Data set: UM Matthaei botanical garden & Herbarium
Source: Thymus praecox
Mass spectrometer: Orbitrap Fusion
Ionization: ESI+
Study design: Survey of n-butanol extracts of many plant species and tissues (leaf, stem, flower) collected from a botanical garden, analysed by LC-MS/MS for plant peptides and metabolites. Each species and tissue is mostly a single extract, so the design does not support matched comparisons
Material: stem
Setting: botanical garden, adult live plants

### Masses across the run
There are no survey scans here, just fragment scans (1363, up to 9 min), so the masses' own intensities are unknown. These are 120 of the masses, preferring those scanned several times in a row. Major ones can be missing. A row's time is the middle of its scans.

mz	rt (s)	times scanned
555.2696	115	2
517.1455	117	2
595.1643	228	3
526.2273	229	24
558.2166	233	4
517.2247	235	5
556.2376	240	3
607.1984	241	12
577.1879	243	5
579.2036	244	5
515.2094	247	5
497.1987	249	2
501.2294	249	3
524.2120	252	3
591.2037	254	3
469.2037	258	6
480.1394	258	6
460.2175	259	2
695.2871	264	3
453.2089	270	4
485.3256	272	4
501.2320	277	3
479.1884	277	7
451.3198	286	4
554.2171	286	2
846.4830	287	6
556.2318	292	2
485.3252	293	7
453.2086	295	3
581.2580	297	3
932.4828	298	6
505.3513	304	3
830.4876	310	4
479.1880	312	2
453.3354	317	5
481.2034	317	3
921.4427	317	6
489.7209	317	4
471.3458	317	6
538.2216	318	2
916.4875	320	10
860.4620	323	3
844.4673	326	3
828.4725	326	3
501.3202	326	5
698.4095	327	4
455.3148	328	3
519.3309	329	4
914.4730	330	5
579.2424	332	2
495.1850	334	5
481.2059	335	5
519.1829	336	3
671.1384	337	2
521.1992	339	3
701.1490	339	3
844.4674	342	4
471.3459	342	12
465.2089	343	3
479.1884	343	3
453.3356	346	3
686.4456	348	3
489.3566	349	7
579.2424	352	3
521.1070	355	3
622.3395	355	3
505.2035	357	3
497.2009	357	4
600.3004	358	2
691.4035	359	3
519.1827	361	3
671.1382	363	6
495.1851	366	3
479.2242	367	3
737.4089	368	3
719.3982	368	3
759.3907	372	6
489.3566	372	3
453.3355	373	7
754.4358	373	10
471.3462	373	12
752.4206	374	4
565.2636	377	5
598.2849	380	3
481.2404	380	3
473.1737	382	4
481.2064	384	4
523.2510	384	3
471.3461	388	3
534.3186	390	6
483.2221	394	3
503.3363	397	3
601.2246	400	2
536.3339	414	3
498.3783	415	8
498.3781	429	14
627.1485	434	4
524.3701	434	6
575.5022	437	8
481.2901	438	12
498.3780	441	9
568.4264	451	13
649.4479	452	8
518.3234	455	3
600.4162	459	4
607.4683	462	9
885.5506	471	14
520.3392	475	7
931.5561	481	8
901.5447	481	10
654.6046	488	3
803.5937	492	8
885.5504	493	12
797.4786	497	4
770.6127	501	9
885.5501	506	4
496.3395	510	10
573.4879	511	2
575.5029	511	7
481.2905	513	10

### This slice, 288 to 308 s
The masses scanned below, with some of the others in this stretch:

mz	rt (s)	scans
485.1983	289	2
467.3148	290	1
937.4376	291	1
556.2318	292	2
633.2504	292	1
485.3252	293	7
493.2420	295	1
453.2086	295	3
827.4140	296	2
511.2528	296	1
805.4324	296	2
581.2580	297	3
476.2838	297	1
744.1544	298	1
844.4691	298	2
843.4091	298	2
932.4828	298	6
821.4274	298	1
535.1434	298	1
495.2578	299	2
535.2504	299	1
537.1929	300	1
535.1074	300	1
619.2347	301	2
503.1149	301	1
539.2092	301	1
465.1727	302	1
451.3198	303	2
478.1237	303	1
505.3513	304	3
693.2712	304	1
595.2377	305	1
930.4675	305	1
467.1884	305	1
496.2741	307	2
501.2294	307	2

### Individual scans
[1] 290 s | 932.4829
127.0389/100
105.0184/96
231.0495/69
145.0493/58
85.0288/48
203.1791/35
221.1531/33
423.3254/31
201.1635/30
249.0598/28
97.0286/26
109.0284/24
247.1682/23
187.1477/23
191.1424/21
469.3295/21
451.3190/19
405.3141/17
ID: Likely formula C45H70O19 ([M+NH4]+, ion C45H74NO19+).
Peak assignments: 85.0288 = C4H5O2+ | 97.0286 = C5H5O2+ | 105.0184 = C3H5O4+ | 109.0284 = C6H5O2+ | 127.0389 = C6H7O3+ | 145.0493 = C6H9O4+ | 187.1477 = C14H19+ | 191.1424 = C13H19O+ | 201.1635 = C15H21+ | 203.1791 = C15H23+ | 221.1531 = C14H21O2+ | 231.0495 = C9H11O7+ | 247.1682 = C16H23O2+ | 249.0598 = C9H13O8+ | 405.3141 = C29H41O+ | 423.3254 = C29H43O2+ | 451.3190 = C30H43O3+ | 469.3295 = C30H45O4+

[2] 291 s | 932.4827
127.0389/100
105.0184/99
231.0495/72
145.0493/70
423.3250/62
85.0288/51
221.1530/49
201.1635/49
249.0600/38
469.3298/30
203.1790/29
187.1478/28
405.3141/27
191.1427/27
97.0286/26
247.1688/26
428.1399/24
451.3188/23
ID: Composition C45H74NO19+; not identified further.
Peak assignments: 85.0288 = C4H5O2+ | 97.0286 = C5H5O2+ | 105.0184 = C3H5O4+ | 127.0389 = C6H7O3+ | 145.0493 = C6H9O4+ | 187.1478 = C14H19+ | 191.1427 = C13H19O+ | 201.1635 = C15H21+ | 203.1790 = C15H23+ | 221.1530 = C14H21O2+ | 231.0495 = C9H11O7+ | 247.1688 = C16H23O2+ | 249.0600 = C9H13O8+ | 405.3141 = C29H41O+ | 423.3250 = C29H43O2+ | 428.1399 = C15H26NO13+ | 451.3188 = C30H43O3+ | 469.3298 = C30H45O4+

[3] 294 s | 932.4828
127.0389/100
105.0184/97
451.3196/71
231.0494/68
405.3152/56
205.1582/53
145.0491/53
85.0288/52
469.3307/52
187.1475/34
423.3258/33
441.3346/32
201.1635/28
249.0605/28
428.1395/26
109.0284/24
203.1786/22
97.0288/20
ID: Composition C45H74NO19+; not identified further.
Peak assignments: 85.0288 = C4H5O2+ | 97.0288 = C5H5O2+ | 105.0184 = C3H5O4+ | 109.0284 = C6H5O2+ | 127.0389 = C6H7O3+ | 145.0491 = C6H9O4+ | 187.1475 = C14H19+ | 201.1635 = C15H21+ | 203.1786 = C15H23+ | 205.1582 = C14H21O+ | 231.0494 = C9H11O7+ | 249.0605 = C9H13O8+ | 405.3152 = C29H41O+ | 423.3258 = C29H43O2+ | 428.1395 = C15H26NO13+ | 441.3346 = C29H45O3+ | 451.3196 = C30H43O3+ | 469.3307 = C30H45O4+

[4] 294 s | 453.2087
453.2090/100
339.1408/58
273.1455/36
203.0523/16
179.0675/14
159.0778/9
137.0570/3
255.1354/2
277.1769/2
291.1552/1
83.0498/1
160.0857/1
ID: Likely formula C21H34O9 ([M+Na]+, ion C21H34NaO9+).
Peak assignments: 137.0570 = C6H10NaO2+ | 159.0778 = C9H12NaO+ | 179.0675 = C8H12NaO3+ | 203.0523 = C6H12NaO6+ | 273.1455 = C15H22NaO3+ | 339.1408 = C15H24NaO7+ | 453.2090 = C21H34NaO9+ (precursor)

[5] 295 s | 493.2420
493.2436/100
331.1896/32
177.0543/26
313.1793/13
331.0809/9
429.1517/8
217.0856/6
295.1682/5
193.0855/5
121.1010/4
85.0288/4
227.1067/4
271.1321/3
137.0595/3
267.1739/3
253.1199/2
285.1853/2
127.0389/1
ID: Tentative composition C26H37O9+.
Peak assignments: 85.0288 = C4H5O2+ | 121.1010 = C9H13+ | 127.0389 = C6H7O3+ | 137.0595 = C8H9O2+ | 177.0543 = C10H9O3+ | 193.0855 = C11H13O3+ | 217.0856 = C13H13O3+ | 227.1067 = C15H15O2+ | 267.1739 = C19H23O+ | 271.1321 = C17H19O3+ | 285.1853 = C19H25O2+ | 295.1682 = C20H23O2+ | 313.1793 = C20H25O3+ | 331.1896 = C20H27O4+ | 493.2436 = C26H37O9+ (precursor)

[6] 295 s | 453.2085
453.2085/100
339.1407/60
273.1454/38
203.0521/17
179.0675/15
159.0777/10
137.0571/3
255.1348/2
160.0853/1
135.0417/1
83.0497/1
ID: Likely formula C21H34O9 ([M+Na]+, ion C21H34NaO9+).
Peak assignments: 137.0571 = C6H10NaO2+ | 159.0777 = C9H12NaO+ | 179.0675 = C8H12NaO3+ | 203.0521 = C6H12NaO6+ | 273.1454 = C15H22NaO3+ | 339.1407 = C15H24NaO7+ | 453.2085 = C21H34NaO9+ (precursor)

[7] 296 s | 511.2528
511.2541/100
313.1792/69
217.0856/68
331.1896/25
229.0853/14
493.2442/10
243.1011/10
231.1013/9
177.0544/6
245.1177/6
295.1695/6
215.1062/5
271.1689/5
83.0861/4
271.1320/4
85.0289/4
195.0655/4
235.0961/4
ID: Composition C26H39O10+; not identified further. Likely class: Prenol lipids.
Peak assignments: 83.0861 = C6H11+ | 85.0289 = C4H5O2+ | 177.0544 = C10H9O3+ | 195.0655 = C10H11O4+ | 215.1062 = C14H15O2+ | 217.0856 = C13H13O3+ | 229.0853 = C14H13O3+ | 231.1013 = C14H15O3+ | 235.0961 = C13H15O4+ | 243.1011 = C15H15O3+ | 245.1177 = C15H17O3+ | 271.1320 = C17H19O3+ | 271.1689 = C18H23O2+ | 313.1792 = C20H25O3+ | 331.1896 = C20H27O4+ | 493.2442 = C26H37O9+ | 511.2541 = C26H39O10+ (precursor)

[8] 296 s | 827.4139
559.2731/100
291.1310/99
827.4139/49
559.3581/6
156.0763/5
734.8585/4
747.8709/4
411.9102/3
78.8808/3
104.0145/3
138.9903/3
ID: Tentative composition C46H57N4O10+. What was isolated is the M+2 isotope of that ion.

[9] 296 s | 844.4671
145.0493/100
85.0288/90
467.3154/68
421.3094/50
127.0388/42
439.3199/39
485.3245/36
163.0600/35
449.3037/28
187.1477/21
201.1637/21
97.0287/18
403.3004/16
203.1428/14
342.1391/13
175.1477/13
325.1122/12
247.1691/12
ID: C42H66O16, [M+NH4]+: CC1CCC2(C(=O)OC3OC(COC4OC(CO)C(O)C(O)C4O)C(O)C(O)C3O)CCC3(C)C(=CCC4C5(C)CCC(O)C(C)(C(=O)O)C5CCC43C)C2C1(C)O or an isomer (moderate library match).
Peak assignments: 85.0288 = C4H5O2+ | 97.0287 = C5H5O2+ | 127.0388 = C6H7O3+ | 145.0493 = C6H9O4+ | 175.1477 = C13H19+ | 187.1477 = C14H19+ | 201.1637 = C15H21+ | 203.1428 = C14H19O+ | 247.1691 = C16H23O2+ | 403.3004 = C29H39O+ | 421.3094 = C29H41O2+ | 439.3199 = C29H43O3+ | 449.3037 = C30H41O3+ | 467.3154 = C30H43O4+

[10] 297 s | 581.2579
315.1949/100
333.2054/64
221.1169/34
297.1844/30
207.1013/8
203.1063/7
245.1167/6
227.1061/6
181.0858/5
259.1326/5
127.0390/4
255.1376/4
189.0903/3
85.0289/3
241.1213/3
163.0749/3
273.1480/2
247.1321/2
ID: Likely formula C29H40O12 ([M+H]+, ion C29H41O12+).
Peak assignments: 181.0858 = C10H13O3+ | 203.1063 = C13H15O2+ | 207.1013 = C12H15O3+ | 221.1169 = C13H17O3+ | 227.1061 = C15H15O2+ | 245.1167 = C15H17O3+ | 259.1326 = C16H19O3+ | 297.1844 = C20H25O2+ | 315.1949 = C20H27O3+ | 333.2054 = C20H29O4+

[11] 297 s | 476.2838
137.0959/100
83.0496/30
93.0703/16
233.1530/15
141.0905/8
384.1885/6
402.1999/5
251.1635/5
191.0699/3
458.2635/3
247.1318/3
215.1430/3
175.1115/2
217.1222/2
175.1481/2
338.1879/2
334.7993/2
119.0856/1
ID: Tentative composition C23H42NO9+.
Peak assignments: 83.0496 = C5H7O+ | 93.0703 = C7H9+ | 137.0959 = C9H13O+ | 141.0905 = C8H13O2+ | 233.1530 = C15H21O2+ | 251.1635 = C15H23O3+

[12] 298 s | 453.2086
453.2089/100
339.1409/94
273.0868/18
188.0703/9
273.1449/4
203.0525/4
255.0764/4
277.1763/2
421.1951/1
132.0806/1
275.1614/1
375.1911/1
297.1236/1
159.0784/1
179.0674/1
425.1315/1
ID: Likely formula C21H34O9 ([M+Na]+, ion C21H34NaO9+). A better scan would help confirm this.
Peak assignments: 203.0525 = C6H12NaO6+ | 273.1449 = C15H22NaO3+ | 339.1409 = C15H24NaO7+ | 453.2089 = C21H34NaO9+ (precursor)

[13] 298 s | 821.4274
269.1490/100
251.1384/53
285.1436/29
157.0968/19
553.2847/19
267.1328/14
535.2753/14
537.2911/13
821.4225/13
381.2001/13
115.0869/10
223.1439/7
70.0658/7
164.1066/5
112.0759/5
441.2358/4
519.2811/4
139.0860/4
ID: Fragments with one fitting formula: 115.0869 C5H11N2O+, 112.0759 C6H10NO+, 70.0658 C4H8N+. No confident formula. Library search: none.

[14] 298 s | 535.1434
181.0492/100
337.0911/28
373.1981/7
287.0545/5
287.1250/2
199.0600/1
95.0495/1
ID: Tentative composition C25H27O13+.
Peak assignments: 181.0492 = C9H9O4+ | 287.0545 = C15H11O6+ | 337.0911 = C16H17O8+
Structure candidates for C25H26O13 [M+H]+, most likely first: COc1cc(C(=O)OC2C=C(C(=O)O)CC(O)C2OC(=O)c2cc(OC)c(O)c(OC)c2)cc(OC)c1O 0.24 | COc1cc(C(=O)OC2CC(C(=O)O)=CC(O)C2OC(=O)c2cc(OC)c(O)c(OC)c2)cc(OC)c1O 0.12 | COc1cc(C(=O)OC2C=C(C(=O)O)CC(OC(=O)c3cc(OC)c(O)c(OC)c3)C2O)cc(OC)c1O 0.04 | other 0.60

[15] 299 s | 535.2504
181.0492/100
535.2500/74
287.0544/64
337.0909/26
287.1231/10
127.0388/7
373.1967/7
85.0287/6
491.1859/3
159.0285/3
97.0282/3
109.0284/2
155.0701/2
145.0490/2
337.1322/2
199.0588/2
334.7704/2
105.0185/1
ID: Tentative composition C28H39O10+. A better scan would help confirm this.
Peak assignments: 85.0287 = C4H5O2+ | 127.0388 = C6H7O3+ | 181.0492 = C9H9O4+ | 287.0544 = C15H11O6+ | 337.0909 = C16H17O8+ | 535.2500 = C28H39O10+ (precursor)

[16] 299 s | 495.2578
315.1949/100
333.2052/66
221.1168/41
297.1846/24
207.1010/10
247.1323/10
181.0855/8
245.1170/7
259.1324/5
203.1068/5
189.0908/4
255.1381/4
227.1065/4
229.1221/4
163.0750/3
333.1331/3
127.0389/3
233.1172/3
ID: Composition C26H39O9+; not identified further. Likely class: Prenol lipids.
Peak assignments: 181.0855 = C10H13O3+ | 189.0908 = C12H13O2+ | 203.1068 = C13H15O2+ | 207.1010 = C12H15O3+ | 221.1168 = C13H17O3+ | 245.1170 = C15H17O3+ | 247.1323 = C15H19O3+ | 255.1381 = C17H19O2+ | 259.1324 = C16H19O3+ | 297.1846 = C20H25O2+ | 315.1949 = C20H27O3+ | 333.2052 = C20H29O4+

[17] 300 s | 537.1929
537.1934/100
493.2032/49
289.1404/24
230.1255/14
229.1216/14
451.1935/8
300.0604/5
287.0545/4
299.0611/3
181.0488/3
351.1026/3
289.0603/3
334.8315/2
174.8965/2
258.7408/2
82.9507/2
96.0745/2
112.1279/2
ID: Tentative composition C24H34NaO12+. A better scan would help confirm this.
Peak assignments: 181.0488 = C9H9O4+ | 229.1216 = C15H17O2+ | 287.0545 = C15H11O6+ | 289.1404 = C15H22NaO4+ | 299.0611 = C9H15O11+ | 451.1935 = C21H32NaO9+ | 493.2032 = C23H34NaO10+ | 537.1934 = C24H34NaO12+ (precursor)

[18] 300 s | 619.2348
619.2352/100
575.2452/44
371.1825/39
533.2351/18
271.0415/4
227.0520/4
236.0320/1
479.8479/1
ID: Likely formula C29H40O13 ([M+Na]+, ion C29H40NaO13+).
Peak assignments: 227.0520 = C8H12NaO6+ | 271.0415 = C9H12NaO8+ | 371.1825 = C20H28NaO5+ | 533.2351 = C26H38NaO10+ | 575.2452 = C28H40NaO11+ | 619.2352 = C29H40NaO13+ (precursor)

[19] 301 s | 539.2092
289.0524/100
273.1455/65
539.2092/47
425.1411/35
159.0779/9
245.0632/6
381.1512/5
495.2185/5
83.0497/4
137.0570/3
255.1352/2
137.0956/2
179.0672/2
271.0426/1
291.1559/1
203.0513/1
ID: Likely formula C24H36O12 ([M+Na]+, ion C24H36NaO12+).
Peak assignments: 159.0779 = C9H12NaO+ | 245.0632 = C8H14NaO7+ | 273.1455 = C15H22NaO3+ | 289.0524 = C9H14NaO9+ | 381.1512 = C17H26NaO8+ | 425.1411 = C18H26NaO10+ | 495.2185 = C23H36NaO10+ | 539.2092 = C24H36NaO12+ (precursor)

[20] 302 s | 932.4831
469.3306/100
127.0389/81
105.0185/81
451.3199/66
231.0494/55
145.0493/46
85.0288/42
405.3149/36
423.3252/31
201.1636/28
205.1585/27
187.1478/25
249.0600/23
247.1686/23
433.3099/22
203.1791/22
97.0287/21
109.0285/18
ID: Likely formula C45H70O19 ([M+NH4]+, ion C45H74NO19+).
Peak assignments: 85.0288 = C4H5O2+ | 97.0287 = C5H5O2+ | 105.0185 = C3H5O4+ | 109.0285 = C6H5O2+ | 127.0389 = C6H7O3+ | 145.0493 = C6H9O4+ | 187.1478 = C14H19+ | 201.1636 = C15H21+ | 203.1791 = C15H23+ | 205.1585 = C14H21O+ | 231.0494 = C9H11O7+ | 247.1686 = C16H23O2+ | 249.0600 = C9H13O8+ | 405.3149 = C29H41O+ | 423.3252 = C29H43O2+ | 433.3099 = C30H41O2+ | 451.3199 = C30H43O3+ | 469.3306 = C30H45O4+

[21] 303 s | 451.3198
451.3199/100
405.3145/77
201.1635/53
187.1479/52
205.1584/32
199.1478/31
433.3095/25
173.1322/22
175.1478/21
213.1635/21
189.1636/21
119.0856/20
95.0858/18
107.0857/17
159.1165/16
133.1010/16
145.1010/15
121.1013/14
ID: Composition C30H43O3+; not identified further. Likely class: Prenol lipids.
Peak assignments: 95.0858 = C7H11+ | 107.0857 = C8H11+ | 119.0856 = C9H11+ | 121.1013 = C9H13+ | 133.1010 = C10H13+ | 145.1010 = C11H13+ | 159.1165 = C12H15+ | 173.1322 = C13H17+ | 175.1478 = C13H19+ | 187.1479 = C14H19+ | 189.1636 = C14H21+ | 199.1478 = C15H19+ | 201.1635 = C15H21+ | 205.1584 = C14H21O+ | 213.1635 = C16H21+ | 405.3145 = C29H41O+ | 433.3095 = C30H41O2+ | 451.3199 = C30H43O3+ (precursor)

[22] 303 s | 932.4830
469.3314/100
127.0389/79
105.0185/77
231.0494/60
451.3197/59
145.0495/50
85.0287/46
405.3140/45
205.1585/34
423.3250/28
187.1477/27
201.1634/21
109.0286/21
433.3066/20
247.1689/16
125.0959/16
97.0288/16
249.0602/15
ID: Likely formula C45H70O19 ([M+NH4]+, ion C45H74NO19+).
Peak assignments: 85.0287 = C4H5O2+ | 97.0288 = C5H5O2+ | 105.0185 = C3H5O4+ | 109.0286 = C6H5O2+ | 125.0959 = C8H13O+ | 127.0389 = C6H7O3+ | 145.0495 = C6H9O4+ | 187.1477 = C14H19+ | 201.1634 = C15H21+ | 205.1585 = C14H21O+ | 231.0494 = C9H11O7+ | 247.1689 = C16H23O2+ | 249.0602 = C9H13O8+ | 405.3140 = C29H41O+ | 423.3250 = C29H43O2+ | 451.3197 = C30H43O3+ | 469.3314 = C30H45O4+

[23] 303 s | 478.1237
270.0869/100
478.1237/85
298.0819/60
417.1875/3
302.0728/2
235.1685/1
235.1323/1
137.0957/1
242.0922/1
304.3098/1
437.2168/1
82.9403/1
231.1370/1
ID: Candidate ion formulas, none certain: C20H26NNaO9P+, score 0.22. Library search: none.

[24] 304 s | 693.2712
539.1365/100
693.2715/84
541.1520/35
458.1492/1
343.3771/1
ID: Tentative composition C32H46NaO15+. Another ion of the same compound would help confirm this.

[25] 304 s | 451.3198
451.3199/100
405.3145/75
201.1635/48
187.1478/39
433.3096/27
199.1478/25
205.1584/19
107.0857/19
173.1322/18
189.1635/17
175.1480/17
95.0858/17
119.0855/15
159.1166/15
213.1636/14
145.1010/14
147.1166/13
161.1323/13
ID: Composition C30H43O3+; not identified further. Likely class: Prenol lipids.
Peak assignments: 95.0858 = C7H11+ | 107.0857 = C8H11+ | 119.0855 = C9H11+ | 145.1010 = C11H13+ | 147.1166 = C11H15+ | 159.1166 = C12H15+ | 161.1323 = C12H17+ | 173.1322 = C13H17+ | 175.1480 = C13H19+ | 187.1478 = C14H19+ | 189.1635 = C14H21+ | 199.1478 = C15H19+ | 201.1635 = C15H21+ | 205.1584 = C14H21O+ | 213.1636 = C16H21+ | 405.3145 = C29H41O+ | 433.3096 = C30H41O2+ | 451.3199 = C30H43O3+ (precursor)

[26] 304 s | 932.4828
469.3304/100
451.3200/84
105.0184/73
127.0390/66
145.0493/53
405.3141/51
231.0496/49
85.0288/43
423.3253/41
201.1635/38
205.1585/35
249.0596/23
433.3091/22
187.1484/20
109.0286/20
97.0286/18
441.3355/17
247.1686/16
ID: Likely formula C45H70O19 ([M+NH4]+, ion C45H74NO19+).
Peak assignments: 85.0288 = C4H5O2+ | 97.0286 = C5H5O2+ | 105.0184 = C3H5O4+ | 109.0286 = C6H5O2+ | 127.0390 = C6H7O3+ | 145.0493 = C6H9O4+ | 187.1484 = C14H19+ | 201.1635 = C15H21+ | 205.1585 = C14H21O+ | 231.0496 = C9H11O7+ | 247.1686 = C16H23O2+ | 249.0596 = C9H13O8+ | 405.3141 = C29H41O+ | 423.3253 = C29H43O2+ | 433.3091 = C30H41O2+ | 441.3355 = C29H45O3+ | 451.3200 = C30H43O3+ | 469.3304 = C30H45O4+

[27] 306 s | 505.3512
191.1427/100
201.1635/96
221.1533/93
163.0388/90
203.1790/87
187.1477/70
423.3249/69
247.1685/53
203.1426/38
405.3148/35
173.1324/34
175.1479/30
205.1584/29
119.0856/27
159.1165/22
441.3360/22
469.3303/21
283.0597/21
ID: Likely formula C30H48O6 ([M+H]+, ion C30H49O6+). Likely class: Prenol lipids.
Peak assignments: 119.0856 = C9H11+ | 159.1165 = C12H15+ | 163.0388 = C9H7O3+ | 173.1324 = C13H17+ | 175.1479 = C13H19+ | 187.1477 = C14H19+ | 191.1427 = C13H19O+ | 201.1635 = C15H21+ | 203.1426 = C14H19O+ | 203.1790 = C15H23+ | 205.1584 = C14H21O+ | 221.1533 = C14H21O2+ | 247.1685 = C16H23O2+ | 405.3148 = C29H41O+ | 423.3249 = C29H43O2+ | 441.3360 = C29H45O3+ | 469.3303 = C30H45O4+
Structure candidates for C30H48O6 [M+H]+, most likely first: Myrianthic acid, CC1CCC2(C(=O)O)CCC3(C)C(=CCC4C5(C)CC(O)C(O)C(C)(CO)C5CCC43C)C2C1(C)O 0.15 | Arjungenin, CC1(C)CCC2(C(=O)O)CCC3(C)C(=CCC4C5(C)CC(O)C(O)C(C)(CO)C5CCC43C)C2C1O 0.10 | 1,2,3,19-Tetrahydroxyurs-12-en-28-oic acid, CC1CCC2(C(=O)O)CCC3(C)C(=CCC4C5(C)C(O)C(O)C(O)C(C)(C)C5CCC43C)C2C1(C)O 0.04 | other 0.71

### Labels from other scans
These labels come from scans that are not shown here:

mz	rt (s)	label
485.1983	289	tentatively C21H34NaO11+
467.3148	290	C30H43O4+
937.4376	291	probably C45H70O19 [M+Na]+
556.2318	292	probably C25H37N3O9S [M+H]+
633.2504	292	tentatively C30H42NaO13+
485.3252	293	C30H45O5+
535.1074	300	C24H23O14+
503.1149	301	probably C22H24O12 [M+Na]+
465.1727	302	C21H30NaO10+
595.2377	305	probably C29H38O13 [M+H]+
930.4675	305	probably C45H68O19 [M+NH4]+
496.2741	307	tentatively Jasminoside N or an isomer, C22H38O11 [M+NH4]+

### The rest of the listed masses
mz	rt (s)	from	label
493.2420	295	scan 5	tentatively C26H37O9+
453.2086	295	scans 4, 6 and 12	probably C21H34O9 [M+Na]+
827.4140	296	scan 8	perhaps an isotope peak of C46H57N4O10+
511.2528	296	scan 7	C26H39O10+
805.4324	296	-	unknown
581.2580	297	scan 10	probably C29H40O12 [M+H]+
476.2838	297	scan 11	tentatively C23H42NO9+
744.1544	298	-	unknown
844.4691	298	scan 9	tentatively CC1CCC2(C(=O)OC3OC(COC4OC(CO)C(O)C(O)C4O)C(O)C(O)C3O)CCC3(C)C(=CCC4C5(C)CCC(O)C(C)(C(=O)O)C5CCC43C)C2C1(C)O or an isomer, C42H66O16 [M+NH4]+
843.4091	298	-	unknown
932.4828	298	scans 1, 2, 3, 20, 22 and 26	probably C45H70O19 [M+NH4]+
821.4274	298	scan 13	unknown
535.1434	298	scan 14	tentatively C25H27O13+
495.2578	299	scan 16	C26H39O9+
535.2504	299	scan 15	tentatively C28H39O10+
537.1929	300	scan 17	tentatively C24H34NaO12+
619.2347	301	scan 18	probably C29H40O13 [M+Na]+
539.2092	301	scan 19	probably C24H36O12 [M+Na]+
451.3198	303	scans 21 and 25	C30H43O3+
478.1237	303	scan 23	unknown
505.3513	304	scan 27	probably C30H48O6 [M+H]+
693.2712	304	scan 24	tentatively C32H46NaO15+
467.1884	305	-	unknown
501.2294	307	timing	probably [M+Na]+ of the molecule that gives 496.2741 (tentatively Jasminoside N or an isomer)

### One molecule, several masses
- At 307 s, 2 masses probably come from one molecule, tentatively Jasminoside N or an isomer (C22H38O11): 496.2741 [M+NH4]+ and 501.2294 [M+Na]+.